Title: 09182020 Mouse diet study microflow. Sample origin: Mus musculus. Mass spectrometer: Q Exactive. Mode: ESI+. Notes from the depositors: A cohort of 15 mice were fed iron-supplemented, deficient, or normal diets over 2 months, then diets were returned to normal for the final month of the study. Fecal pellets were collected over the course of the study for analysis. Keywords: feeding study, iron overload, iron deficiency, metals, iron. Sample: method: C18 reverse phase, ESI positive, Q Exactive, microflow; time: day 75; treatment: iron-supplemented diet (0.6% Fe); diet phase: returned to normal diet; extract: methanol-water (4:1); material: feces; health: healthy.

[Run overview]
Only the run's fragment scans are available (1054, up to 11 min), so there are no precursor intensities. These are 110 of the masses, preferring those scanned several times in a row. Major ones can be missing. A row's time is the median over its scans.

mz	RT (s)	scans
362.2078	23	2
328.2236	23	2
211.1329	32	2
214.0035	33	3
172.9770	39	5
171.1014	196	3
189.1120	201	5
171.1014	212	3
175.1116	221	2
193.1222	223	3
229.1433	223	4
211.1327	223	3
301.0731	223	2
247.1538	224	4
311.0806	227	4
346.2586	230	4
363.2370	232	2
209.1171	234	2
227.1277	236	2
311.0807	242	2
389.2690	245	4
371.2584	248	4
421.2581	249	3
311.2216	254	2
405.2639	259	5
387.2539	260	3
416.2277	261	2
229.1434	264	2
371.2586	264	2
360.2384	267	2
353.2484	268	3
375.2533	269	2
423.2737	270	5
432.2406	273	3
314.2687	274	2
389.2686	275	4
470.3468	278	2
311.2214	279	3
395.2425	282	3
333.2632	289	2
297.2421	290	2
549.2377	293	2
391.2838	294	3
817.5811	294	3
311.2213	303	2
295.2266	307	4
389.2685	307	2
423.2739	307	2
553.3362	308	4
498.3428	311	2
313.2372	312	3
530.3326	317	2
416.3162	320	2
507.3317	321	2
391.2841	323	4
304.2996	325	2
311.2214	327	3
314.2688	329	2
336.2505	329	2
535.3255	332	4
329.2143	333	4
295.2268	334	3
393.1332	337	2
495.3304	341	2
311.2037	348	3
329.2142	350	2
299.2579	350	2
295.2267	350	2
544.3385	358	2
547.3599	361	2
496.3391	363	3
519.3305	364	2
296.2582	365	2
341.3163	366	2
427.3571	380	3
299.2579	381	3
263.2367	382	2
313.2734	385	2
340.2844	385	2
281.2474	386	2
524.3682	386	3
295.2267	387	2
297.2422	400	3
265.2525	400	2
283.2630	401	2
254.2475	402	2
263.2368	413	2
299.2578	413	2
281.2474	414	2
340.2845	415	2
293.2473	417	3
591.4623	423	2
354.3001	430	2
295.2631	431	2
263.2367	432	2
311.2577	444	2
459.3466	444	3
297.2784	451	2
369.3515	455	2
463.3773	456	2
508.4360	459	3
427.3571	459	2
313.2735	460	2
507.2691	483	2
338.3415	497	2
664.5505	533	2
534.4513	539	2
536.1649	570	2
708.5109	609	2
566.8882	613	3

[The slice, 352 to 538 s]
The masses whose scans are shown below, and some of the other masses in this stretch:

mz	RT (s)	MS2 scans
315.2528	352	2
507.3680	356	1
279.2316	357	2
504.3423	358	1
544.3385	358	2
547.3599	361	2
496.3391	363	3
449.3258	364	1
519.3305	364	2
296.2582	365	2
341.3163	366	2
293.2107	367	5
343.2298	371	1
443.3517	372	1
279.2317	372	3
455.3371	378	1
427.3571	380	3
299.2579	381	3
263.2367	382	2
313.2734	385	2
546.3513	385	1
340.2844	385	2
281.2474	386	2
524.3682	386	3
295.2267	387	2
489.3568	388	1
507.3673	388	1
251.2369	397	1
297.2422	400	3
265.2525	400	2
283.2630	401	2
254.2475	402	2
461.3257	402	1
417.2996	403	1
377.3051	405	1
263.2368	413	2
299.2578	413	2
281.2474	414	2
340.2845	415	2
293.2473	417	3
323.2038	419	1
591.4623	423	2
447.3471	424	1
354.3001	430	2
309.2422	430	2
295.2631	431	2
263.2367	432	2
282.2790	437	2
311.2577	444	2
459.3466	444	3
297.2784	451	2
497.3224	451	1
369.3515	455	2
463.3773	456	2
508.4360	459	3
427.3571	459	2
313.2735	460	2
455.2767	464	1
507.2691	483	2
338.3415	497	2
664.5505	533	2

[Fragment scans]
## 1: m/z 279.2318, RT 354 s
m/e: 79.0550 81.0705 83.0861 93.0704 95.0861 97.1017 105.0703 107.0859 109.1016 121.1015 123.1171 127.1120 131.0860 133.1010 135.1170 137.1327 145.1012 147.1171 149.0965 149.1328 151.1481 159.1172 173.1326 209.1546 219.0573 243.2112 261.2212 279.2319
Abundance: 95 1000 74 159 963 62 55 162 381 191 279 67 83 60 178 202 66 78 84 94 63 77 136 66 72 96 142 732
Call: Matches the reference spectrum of FA 18:3: C18H30O2, ion [M+H]+. Belongs to fatty acid.
Peak formulas, by exact mass: 279.2319 C18H31O2+ precursor | 261.2212 C18H29O+ | 243.2112 C18H27+ | 209.1546 C13H21O2+ | 151.1481 C11H19+ | 149.1328 C11H17+ | 149.0965 C10H13O+ | 145.1012 C11H13+ | 137.1327 C10H17+ | 131.0860 C10H11+ | 123.1171 C9H15+ | 109.1016 C8H13+ | 107.0859 C8H11+ | 105.0703 C8H9+ | 97.1017 C7H13+ | 95.0861 C7H11+ | 93.0704 C7H9+ | 83.0861 C6H11+ | 81.0705 C6H9+ | 79.0550 C6H7+

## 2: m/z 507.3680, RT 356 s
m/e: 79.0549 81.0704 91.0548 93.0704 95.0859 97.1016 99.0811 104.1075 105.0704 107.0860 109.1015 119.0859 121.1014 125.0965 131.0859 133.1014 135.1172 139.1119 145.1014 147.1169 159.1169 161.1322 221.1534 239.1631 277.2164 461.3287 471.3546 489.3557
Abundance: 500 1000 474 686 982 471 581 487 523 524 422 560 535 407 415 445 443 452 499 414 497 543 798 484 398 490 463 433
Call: The ion is C30H51O6+.
Peak formulas, by exact mass: 277.2164 C18H29O2+ | 221.1534 C14H21O2+ | 161.1322 C12H17+ | 159.1169 C12H15+ | 145.1014 C11H13+ | 139.1119 C9H15O+ | 131.0859 C10H11+ | 125.0965 C8H13O+ | 119.0859 C9H11+ | 109.1015 C8H13+ | 107.0860 C8H11+ | 105.0704 C8H9+ | 99.0811 C6H11O+ | 97.1016 C7H13+ | 95.0859 C7H11+ | 93.0704 C7H9+ | 91.0548 C7H7+ | 81.0704 C6H9+ | 79.0549 C6H7+

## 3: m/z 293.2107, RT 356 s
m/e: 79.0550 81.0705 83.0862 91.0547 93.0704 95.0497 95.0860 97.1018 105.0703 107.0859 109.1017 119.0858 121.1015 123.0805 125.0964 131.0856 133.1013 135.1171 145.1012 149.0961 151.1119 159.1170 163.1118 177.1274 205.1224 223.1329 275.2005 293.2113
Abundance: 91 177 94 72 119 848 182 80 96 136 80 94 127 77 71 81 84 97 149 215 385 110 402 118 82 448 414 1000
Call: The ion is C18H29O3+.
Peak formulas, by exact mass: 293.2113 C18H29O3+ precursor | 275.2005 C18H27O2+ | 223.1329 C13H19O3+ | 205.1224 C13H17O2+ | 177.1274 C12H17O+ | 163.1118 C11H15O+ | 159.1170 C12H15+ | 151.1119 C10H15O+ | 149.0961 C10H13O+ | 145.1012 C11H13+ | 131.0856 C10H11+ | 125.0964 C8H13O+ | 123.0805 C8H11O+ | 119.0858 C9H11+ | 109.1017 C8H13+ | 107.0859 C8H11+ | 105.0703 C8H9+ | 97.1018 C7H13+ | 95.0860 C7H11+ | 95.0497 C6H7O+ | 93.0704 C7H9+ | 91.0547 C7H7+ | 83.0862 C6H11+ | 81.0705 C6H9+ | 79.0550 C6H7+

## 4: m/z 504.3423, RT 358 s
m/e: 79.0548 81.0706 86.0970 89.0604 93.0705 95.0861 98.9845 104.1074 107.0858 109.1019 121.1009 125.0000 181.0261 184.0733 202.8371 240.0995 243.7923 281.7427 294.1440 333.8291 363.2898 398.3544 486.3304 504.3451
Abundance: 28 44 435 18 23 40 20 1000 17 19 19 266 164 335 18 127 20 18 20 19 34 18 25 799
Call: Likely formula C26H50NO6P ([M+H]+, ion C26H51NO6P+). Class: Glycerophospholipids.
Peak formulas, by exact mass: 504.3451 C26H51NO6P+ precursor | 240.0995 C8H19NO5P+ | 184.0733 C5H15NO4P+ | 181.0261 C5H10O5P+ | 125.0000 C2H6O4P+ | 104.1074 C5H14NO+ | 86.0970 C5H12N+ | 81.0706 C6H9+

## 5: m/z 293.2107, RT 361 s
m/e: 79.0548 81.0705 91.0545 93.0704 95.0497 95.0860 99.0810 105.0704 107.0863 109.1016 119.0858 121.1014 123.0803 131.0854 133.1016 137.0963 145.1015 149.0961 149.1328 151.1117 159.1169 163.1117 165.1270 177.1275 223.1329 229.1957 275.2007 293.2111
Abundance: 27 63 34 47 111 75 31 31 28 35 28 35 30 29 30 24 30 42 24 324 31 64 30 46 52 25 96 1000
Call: The ion is C18H29O3+.
Peak formulas, by exact mass: 293.2111 C18H29O3+ precursor | 275.2007 C18H27O2+ | 229.1957 C17H25+ | 223.1329 C13H19O3+ | 177.1275 C12H17O+ | 165.1270 C11H17O+ | 163.1117 C11H15O+ | 159.1169 C12H15+ | 151.1117 C10H15O+ | 149.1328 C11H17+ | 149.0961 C10H13O+ | 145.1015 C11H13+ | 137.0963 C9H13O+ | 131.0854 C10H11+ | 123.0803 C8H11O+ | 119.0858 C9H11+ | 109.1016 C8H13+ | 107.0863 C8H11+ | 105.0704 C8H9+ | 99.0810 C6H11O+ | 95.0860 C7H11+ | 95.0497 C6H7O+ | 93.0704 C7H9+ | 91.0545 C7H7+ | 81.0705 C6H9+ | 79.0548 C6H7+

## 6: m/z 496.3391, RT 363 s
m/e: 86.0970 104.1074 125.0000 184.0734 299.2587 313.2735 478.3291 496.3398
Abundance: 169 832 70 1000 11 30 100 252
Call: Fragments are those of a lysophosphatidylcholine. Mass fits LPC 16:0, C24H50NO7P, as [M+H]+.
Peak formulas, by exact mass: 496.3398 C24H51NO7P+ precursor | 478.3291 C24H49NO6P+ | 184.0734 C5H15NO4P+ | 125.0000 C2H6O4P+ | 104.1074 C5H14NO+ | 86.0970 C5H12N+

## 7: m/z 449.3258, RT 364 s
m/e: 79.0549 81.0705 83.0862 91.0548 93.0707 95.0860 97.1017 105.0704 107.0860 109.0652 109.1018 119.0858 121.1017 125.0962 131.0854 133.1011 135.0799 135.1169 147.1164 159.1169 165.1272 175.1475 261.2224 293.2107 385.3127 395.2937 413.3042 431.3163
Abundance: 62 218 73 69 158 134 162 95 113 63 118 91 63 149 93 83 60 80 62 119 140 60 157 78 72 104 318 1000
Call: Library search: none. No formula scored well. Neutral losses: H2O to 431.3163. Low-mass fragments fit 159.1169 C12H15+, 131.0854 C10H11+, 125.0962 C8H13O+, 119.0858 C9H11+, 109.1018 C8H13+, 109.0652 C7H9O+, 107.0860 C8H11+, 105.0704 C8H9+, 97.1017 C7H13+, 95.0860 C7H11+, 91.0548 C7H7+, 83.0862 C6H11+, 81.0705 C6H9+.

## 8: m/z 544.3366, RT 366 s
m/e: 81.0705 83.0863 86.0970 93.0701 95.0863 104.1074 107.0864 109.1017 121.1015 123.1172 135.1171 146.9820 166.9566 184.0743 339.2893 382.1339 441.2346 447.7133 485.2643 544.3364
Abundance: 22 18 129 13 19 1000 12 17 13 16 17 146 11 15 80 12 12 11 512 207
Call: Lipid LPC 18:1 (C26H52NO7P, [M+Na]+), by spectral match. Double-bond position and branching are not determined. (lysophosphatidylcholine).
Peak formulas, by exact mass: 544.3364 C26H52NNaO7P+ precursor | 485.2643 C23H43NaO7P+ | 339.2893 C21H39O3+ | 146.9820 C2H5NaO4P+ | 109.1017 C8H13+ | 104.1074 C5H14NO+ | 95.0863 C7H11+ | 86.0970 C5H12N+ | 83.0863 C6H11+ | 81.0705 C6H9+

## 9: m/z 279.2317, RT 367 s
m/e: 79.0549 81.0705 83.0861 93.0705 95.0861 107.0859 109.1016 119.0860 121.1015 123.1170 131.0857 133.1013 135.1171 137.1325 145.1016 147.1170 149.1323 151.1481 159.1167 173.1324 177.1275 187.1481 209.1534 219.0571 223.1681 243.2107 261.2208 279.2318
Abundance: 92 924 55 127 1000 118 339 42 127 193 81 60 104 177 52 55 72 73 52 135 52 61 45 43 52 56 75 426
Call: [M+H]+ of FA 18:3, C18H30O2; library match, given at the level the spectrum supports. Double-bond position and branching are not determined. Compound class: fatty acid.
Peak formulas, by exact mass: 279.2318 C18H31O2+ precursor | 243.2107 C18H27+ | 209.1534 C13H21O2+ | 177.1275 C12H17O+ | 151.1481 C11H19+ | 149.1323 C11H17+ | 145.1016 C11H13+ | 137.1325 C10H17+ | 131.0857 C10H11+ | 123.1170 C9H15+ | 119.0860 C9H11+ | 109.1016 C8H13+ | 107.0859 C8H11+ | 95.0861 C7H11+ | 93.0705 C7H9+ | 83.0861 C6H11+ | 81.0705 C6H9+ | 79.0549 C6H7+

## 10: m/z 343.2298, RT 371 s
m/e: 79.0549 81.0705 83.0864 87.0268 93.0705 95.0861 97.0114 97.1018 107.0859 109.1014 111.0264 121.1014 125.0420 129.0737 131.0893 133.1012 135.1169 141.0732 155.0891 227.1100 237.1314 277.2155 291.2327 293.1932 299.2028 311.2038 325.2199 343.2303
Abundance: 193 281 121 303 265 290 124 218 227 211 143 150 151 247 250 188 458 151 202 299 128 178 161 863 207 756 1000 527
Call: Tentative composition C19H35O3S+.
Peak formulas, by exact mass: 343.2303 C19H35O3S+ precursor | 325.2199 C19H33O2S+ | 311.2038 C18H31O2S+ | 293.1932 C18H29OS+ | 291.2327 C19H31O2+ | 227.1100 C12H19O2S+ | 155.0891 C9H15S+ | 141.0732 C8H13S+ | 131.0893 C7H15S+ | 129.0737 C7H13S+ | 125.0420 C7H9S+ | 111.0264 C6H7S+ | 109.1014 C8H13+ | 107.0859 C8H11+ | 97.1018 C7H13+ | 97.0114 C5H5S+ | 95.0861 C7H11+ | 93.0705 C7H9+ | 87.0268 C4H7S+ | 83.0864 C6H11+ | 81.0705 C6H9+ | 79.0549 C6H7+

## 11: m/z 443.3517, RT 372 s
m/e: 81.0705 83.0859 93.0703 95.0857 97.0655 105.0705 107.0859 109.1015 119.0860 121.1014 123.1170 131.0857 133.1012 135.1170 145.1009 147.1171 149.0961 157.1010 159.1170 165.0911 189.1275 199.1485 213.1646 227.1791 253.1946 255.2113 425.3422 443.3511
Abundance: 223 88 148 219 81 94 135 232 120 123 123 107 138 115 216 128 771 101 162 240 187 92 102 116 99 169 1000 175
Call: Level 3: related to the [M+H-H2O]+ ion of cholestan-6-oxo-3,5-diol (LMST01010126), CC(C)CCCC(C)C1CCC2C3CC(=O)C4(O)CC(O)CCC4(C)C3CCC12C, with +C2H2O (+42.0106 Da). That gives C29H47O3+. The formula is firmer than the structure.
Peak formulas, by exact mass: 443.3511 C29H47O3+ precursor | 425.3422 C29H45O2+ | 213.1646 C16H21+ | 199.1485 C15H19+ | 189.1275 C13H17O+ | 159.1170 C12H15+ | 157.1010 C12H13+ | 149.0961 C10H13O+ | 145.1009 C11H13+ | 131.0857 C10H11+ | 123.1170 C9H15+ | 119.0860 C9H11+ | 109.1015 C8H13+ | 107.0859 C8H11+ | 105.0705 C8H9+ | 97.0655 C6H9O+ | 95.0857 C7H11+ | 93.0703 C7H9+ | 83.0859 C6H11+ | 81.0705 C6H9+

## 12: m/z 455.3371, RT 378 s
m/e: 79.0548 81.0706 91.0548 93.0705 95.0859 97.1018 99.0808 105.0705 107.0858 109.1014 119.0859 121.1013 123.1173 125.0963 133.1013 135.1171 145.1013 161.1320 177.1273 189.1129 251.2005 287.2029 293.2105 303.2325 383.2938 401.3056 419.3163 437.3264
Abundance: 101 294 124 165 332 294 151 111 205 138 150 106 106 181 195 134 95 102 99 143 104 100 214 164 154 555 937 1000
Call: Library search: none. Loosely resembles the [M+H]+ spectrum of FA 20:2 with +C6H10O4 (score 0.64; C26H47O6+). Formula candidates: C26H47O6+ 0.89. Top candidate: [M+H]+ of C26H46O6. Under C26H47O6+: fragments: 437.3264 C26H45O5+, 419.3163 C26H43O4+, 401.3056 C26H41O3+, 251.2005 C16H27O2+, 189.1129 C9H17O4+, 177.1273 C12H17O+, 161.1320 C12H17+, 145.1013 C11H13+, 125.0963 C8H13O+, 123.1173 C9H15+, 119.0859 C9H11+, 109.1014 C8H13+, 107.0858 C8H11+, 105.0705 C8H9+, 99.0808 C6H11O+, 97.1018 C7H13+, 95.0859 C7H11+, 93.0705 C7H9+, 91.0548 C7H7+, 81.0706 C6H9+, 79.0548 C6H7+. Neutral losses: 2 H2O to 419.3163, 3 H2O to 401.3056.

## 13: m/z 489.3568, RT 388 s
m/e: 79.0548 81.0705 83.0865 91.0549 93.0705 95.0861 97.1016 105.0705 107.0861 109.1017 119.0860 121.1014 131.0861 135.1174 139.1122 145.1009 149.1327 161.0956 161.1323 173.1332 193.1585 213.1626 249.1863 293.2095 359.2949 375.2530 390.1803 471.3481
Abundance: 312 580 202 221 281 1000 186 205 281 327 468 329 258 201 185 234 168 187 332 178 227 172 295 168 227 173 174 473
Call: The ion is C30H49O5+.
Peak formulas, by exact mass: 471.3481 C30H47O4+ | 375.2530 C23H35O4+ | 359.2949 C24H39O2+ | 249.1863 C16H25O2+ | 193.1585 C13H21O+ | 173.1332 C13H17+ | 161.1323 C12H17+ | 161.0956 C11H13O+ | 149.1327 C11H17+ | 145.1009 C11H13+ | 139.1122 C9H15O+ | 131.0861 C10H11+ | 119.0860 C9H11+ | 109.1017 C8H13+ | 107.0861 C8H11+ | 105.0705 C8H9+ | 97.1016 C7H13+ | 95.0861 C7H11+ | 93.0705 C7H9+ | 91.0549 C7H7+ | 83.0865 C6H11+ | 81.0705 C6H9+ | 79.0548 C6H7+

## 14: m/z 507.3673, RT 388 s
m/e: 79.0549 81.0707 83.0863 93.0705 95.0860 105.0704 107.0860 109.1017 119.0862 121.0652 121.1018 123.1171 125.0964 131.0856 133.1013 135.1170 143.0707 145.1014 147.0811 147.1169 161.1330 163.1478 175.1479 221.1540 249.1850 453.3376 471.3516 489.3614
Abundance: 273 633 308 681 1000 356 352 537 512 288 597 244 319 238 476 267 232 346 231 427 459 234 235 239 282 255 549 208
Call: The ion is C30H51O6+.
Peak formulas, by exact mass: 453.3376 C30H45O3+ | 249.1850 C16H25O2+ | 221.1540 C14H21O2+ | 175.1479 C13H19+ | 163.1478 C12H19+ | 161.1330 C12H17+ | 147.0811 C10H11O+ | 145.1014 C11H13+ | 143.0707 C7H11O3+ | 131.0856 C10H11+ | 125.0964 C8H13O+ | 123.1171 C9H15+ | 121.0652 C8H9O+ | 119.0862 C9H11+ | 109.1017 C8H13+ | 107.0860 C8H11+ | 105.0704 C8H9+ | 95.0860 C7H11+ | 93.0705 C7H9+ | 83.0863 C6H11+ | 81.0707 C6H9+ | 79.0549 C6H7+

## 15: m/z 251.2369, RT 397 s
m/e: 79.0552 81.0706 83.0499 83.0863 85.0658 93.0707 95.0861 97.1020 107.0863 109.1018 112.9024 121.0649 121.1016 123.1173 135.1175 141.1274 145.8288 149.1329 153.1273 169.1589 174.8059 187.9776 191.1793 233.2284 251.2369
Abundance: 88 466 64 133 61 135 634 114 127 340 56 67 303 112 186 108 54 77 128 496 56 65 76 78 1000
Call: The ion is C17H31O+.
Peak formulas, by exact mass: 251.2369 C17H31O+ precursor | 191.1793 C14H23+ | 169.1589 C11H21O+ | 153.1273 C10H17O+ | 149.1329 C11H17+ | 141.1274 C9H17O+ | 123.1173 C9H15+ | 109.1018 C8H13+ | 107.0863 C8H11+ | 97.1020 C7H13+ | 95.0861 C7H11+ | 93.0707 C7H9+ | 85.0658 C5H9O+ | 83.0863 C6H11+ | 83.0499 C5H7O+ | 81.0706 C6H9+ | 79.0552 C6H7+

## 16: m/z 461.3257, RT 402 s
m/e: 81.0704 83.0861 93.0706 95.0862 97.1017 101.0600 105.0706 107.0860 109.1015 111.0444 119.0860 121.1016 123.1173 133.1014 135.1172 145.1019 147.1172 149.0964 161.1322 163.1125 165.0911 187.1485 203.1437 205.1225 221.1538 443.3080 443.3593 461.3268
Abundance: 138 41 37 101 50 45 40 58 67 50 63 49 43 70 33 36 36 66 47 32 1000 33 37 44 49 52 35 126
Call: The ion is C28H45O5+.
Possible structures for C28H44O5 [M+H]+ (probability): Cc1c(C)c2c(c(C)c1OC(=O)CCC(=O)O)CCC(C)(CCCC(C)CCCC(C)C)O2 10% | Cc1c(C)c2c(c(C)c1O)CCC(C)(CCCC(C)CCCC(C)CCCC(=O)C(=O)O)O2 (in silico) 4% | Cc1c(C)c(C(CC(=O)O)C(=O)O)c(C)c2c1OC(C)(CCCC(C)CCCC(C)C)CC2 4% | other 82%
Peak formulas, by exact mass: 461.3268 C28H45O5+ precursor | 221.1538 C14H21O2+ | 205.1225 C13H17O2+ | 165.0911 C10H13O2+ | 161.1322 C12H17+ | 149.0964 C10H13O+ | 123.1173 C9H15+ | 119.0860 C9H11+ | 111.0444 C6H7O2+ | 109.1015 C8H13+ | 107.0860 C8H11+ | 105.0706 C8H9+ | 101.0600 C5H9O2+ | 97.1017 C7H13+ | 95.0862 C7H11+ | 83.0861 C6H11+ | 81.0704 C6H9+

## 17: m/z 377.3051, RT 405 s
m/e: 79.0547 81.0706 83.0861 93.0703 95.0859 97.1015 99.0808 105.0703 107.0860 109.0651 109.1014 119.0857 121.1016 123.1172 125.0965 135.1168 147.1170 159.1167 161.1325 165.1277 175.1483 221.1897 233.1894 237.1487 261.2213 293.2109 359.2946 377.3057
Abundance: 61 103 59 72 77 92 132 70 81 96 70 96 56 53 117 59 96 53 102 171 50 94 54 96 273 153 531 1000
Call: The ion is C24H41O3+.
Peak formulas, by exact mass: 377.3057 C24H41O3+ precursor | 359.2946 C24H39O2+ | 293.2109 C18H29O3+ | 261.2213 C18H29O+ | 237.1487 C14H21O3+ | 221.1897 C15H25O+ | 175.1483 C13H19+ | 165.1277 C11H17O+ | 161.1325 C12H17+ | 159.1167 C12H15+ | 125.0965 C8H13O+ | 123.1172 C9H15+ | 119.0857 C9H11+ | 109.1014 C8H13+ | 109.0651 C7H9O+ | 107.0860 C8H11+ | 105.0703 C8H9+ | 99.0808 C6H11O+ | 97.1015 C7H13+ | 95.0859 C7H11+ | 93.0703 C7H9+ | 83.0861 C6H11+ | 81.0706 C6H9+ | 79.0547 C6H7+

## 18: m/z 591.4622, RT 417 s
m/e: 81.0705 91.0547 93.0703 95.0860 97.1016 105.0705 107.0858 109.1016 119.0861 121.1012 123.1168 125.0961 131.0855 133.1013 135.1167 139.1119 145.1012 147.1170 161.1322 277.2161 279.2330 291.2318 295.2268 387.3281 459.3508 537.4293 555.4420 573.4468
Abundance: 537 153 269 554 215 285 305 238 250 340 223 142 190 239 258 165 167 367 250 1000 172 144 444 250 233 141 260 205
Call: The ion is C36H63O6+.
Peak formulas, by exact mass: 555.4420 C36H59O4+ | 295.2268 C18H31O3+ | 291.2318 C19H31O2+ | 279.2330 C18H31O2+ | 277.2161 C18H29O2+ | 161.1322 C12H17+ | 145.1012 C11H13+ | 139.1119 C9H15O+ | 131.0855 C10H11+ | 125.0961 C8H13O+ | 123.1168 C9H15+ | 119.0861 C9H11+ | 109.1016 C8H13+ | 107.0858 C8H11+ | 105.0705 C8H9+ | 97.1016 C7H13+ | 95.0860 C7H11+ | 93.0703 C7H9+ | 91.0547 C7H7+ | 81.0705 C6H9+

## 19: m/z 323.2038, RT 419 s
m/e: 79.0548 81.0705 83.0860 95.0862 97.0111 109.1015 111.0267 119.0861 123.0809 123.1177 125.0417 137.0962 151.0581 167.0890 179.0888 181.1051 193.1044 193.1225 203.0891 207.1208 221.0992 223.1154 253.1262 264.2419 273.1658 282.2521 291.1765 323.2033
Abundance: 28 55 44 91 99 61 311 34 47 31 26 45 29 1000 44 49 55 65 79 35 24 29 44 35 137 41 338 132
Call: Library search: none. No formula scored well. Low-mass fragments fit 109.1015 C8H13+, 95.0862 C7H11+, 81.0705 C6H9+.

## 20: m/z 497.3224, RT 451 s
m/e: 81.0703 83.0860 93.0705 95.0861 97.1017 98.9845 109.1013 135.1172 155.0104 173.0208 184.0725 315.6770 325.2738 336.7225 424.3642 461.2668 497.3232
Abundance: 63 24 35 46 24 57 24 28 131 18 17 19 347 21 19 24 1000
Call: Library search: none. Formula candidates: C24H50O8P+ 0.18. Low-mass fragments fit 109.1013 C8H13+, 97.1017 C7H13+, 95.0861 C7H11+, 93.0705 C7H9+, 83.0860 C6H11+, 81.0703 C6H9+.

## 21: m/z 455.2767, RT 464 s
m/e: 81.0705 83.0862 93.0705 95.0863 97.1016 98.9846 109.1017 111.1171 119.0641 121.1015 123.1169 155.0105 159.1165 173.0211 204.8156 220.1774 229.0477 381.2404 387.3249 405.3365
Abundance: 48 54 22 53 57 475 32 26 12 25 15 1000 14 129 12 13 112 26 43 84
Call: Likely formula C21H43O8P ([M+H]+, ion C21H44O8P+). Class: Glycerophospholipids.
Peak formulas, by exact mass: 229.0477 C6H14O7P+ | 173.0211 C3H10O6P+ | 155.0105 C3H8O5P+ | 98.9846 H4O4P+ | 97.1016 C7H13+ | 95.0863 C7H11+ | 83.0862 C6H11+ | 81.0705 C6H9+

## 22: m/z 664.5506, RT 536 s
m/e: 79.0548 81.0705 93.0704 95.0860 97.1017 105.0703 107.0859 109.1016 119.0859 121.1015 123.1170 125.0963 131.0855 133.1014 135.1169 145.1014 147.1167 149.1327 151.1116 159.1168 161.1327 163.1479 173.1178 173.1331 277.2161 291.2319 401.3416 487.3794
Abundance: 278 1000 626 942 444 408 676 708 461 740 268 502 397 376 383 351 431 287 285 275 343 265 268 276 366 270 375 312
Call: C40H74NO6+ fits the precursor's mass; [M+NH4]+ of C40H70O6. Structure not assigned.
Peak formulas, by exact mass: 401.3416 C27H45O2+ | 291.2319 C19H31O2+ | 277.2161 C18H29O2+ | 173.1331 C13H17+ | 173.1178 C9H17O3+ | 163.1479 C12H19+ | 161.1327 C12H17+ | 159.1168 C12H15+ | 151.1116 C10H15O+ | 149.1327 C11H17+ | 145.1014 C11H13+ | 131.0855 C10H11+ | 125.0963 C8H13O+ | 123.1170 C9H15+ | 119.0859 C9H11+ | 109.1016 C8H13+ | 107.0859 C8H11+ | 105.0703 C8H9+ | 97.1017 C7H13+ | 95.0860 C7H11+ | 93.0704 C7H9+ | 81.0705 C6H9+ | 79.0548 C6H7+

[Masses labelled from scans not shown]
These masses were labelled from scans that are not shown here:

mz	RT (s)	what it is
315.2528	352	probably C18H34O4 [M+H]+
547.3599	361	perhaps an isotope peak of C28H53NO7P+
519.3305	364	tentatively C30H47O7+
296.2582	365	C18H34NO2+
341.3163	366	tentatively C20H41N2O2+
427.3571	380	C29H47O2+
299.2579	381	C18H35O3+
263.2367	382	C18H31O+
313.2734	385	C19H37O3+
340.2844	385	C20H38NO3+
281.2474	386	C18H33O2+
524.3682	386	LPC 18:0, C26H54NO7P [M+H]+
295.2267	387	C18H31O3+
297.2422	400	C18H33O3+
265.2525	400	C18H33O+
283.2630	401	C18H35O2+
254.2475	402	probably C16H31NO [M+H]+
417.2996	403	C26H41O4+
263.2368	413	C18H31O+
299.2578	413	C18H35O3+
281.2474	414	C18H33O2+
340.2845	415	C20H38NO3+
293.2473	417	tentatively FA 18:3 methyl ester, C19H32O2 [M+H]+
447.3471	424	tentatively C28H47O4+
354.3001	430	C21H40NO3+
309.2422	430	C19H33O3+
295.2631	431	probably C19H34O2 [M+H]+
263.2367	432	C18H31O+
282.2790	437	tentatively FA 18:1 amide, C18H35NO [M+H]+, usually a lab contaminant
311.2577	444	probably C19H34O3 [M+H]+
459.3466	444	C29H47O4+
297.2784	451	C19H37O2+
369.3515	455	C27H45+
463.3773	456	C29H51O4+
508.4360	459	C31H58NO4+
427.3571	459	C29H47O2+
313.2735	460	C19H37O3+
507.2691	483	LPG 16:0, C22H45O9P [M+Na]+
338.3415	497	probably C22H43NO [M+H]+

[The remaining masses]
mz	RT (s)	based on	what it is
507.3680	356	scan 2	C30H51O6+
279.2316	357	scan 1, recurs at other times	putatively FA 18:3, C18H30O2 [M+H]+ (perhaps background, or a peak's tail)
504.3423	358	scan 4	probably C26H50NO6P [M+H]+
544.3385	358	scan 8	putatively LPC 18:1, C26H52NO7P [M+Na]+
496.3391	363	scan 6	LPC 16:0, C24H50NO7P [M+H]+
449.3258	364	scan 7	unknown
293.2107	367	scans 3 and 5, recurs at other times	C18H29O3+ (perhaps background, or a peak's tail)
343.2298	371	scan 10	tentatively C19H35O3S+
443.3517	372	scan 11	C29H47O3+
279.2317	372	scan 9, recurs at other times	putatively FA 18:3, C18H30O2 [M+H]+ (perhaps background, or a peak's tail)
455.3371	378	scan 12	unknown
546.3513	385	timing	probably [M+Na]+ of the molecule that gives 524.3682 (LPC 18:0)
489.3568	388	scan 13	C30H49O5+
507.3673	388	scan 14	C30H51O6+
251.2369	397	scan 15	C17H31O+
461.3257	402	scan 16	C28H45O5+
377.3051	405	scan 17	C24H41O3+
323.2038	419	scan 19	unknown
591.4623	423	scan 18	C36H63O6+
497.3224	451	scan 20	unknown
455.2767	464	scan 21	probably C21H43O8P [M+H]+
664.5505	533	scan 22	probably C40H70O6 [M+NH4]+

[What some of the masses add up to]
- At 386 s, 2 masses probably come from one molecule, LPC 18:0 (C26H54NO7P): 524.3682 [M+H]+ and 546.3513 [M+Na]+.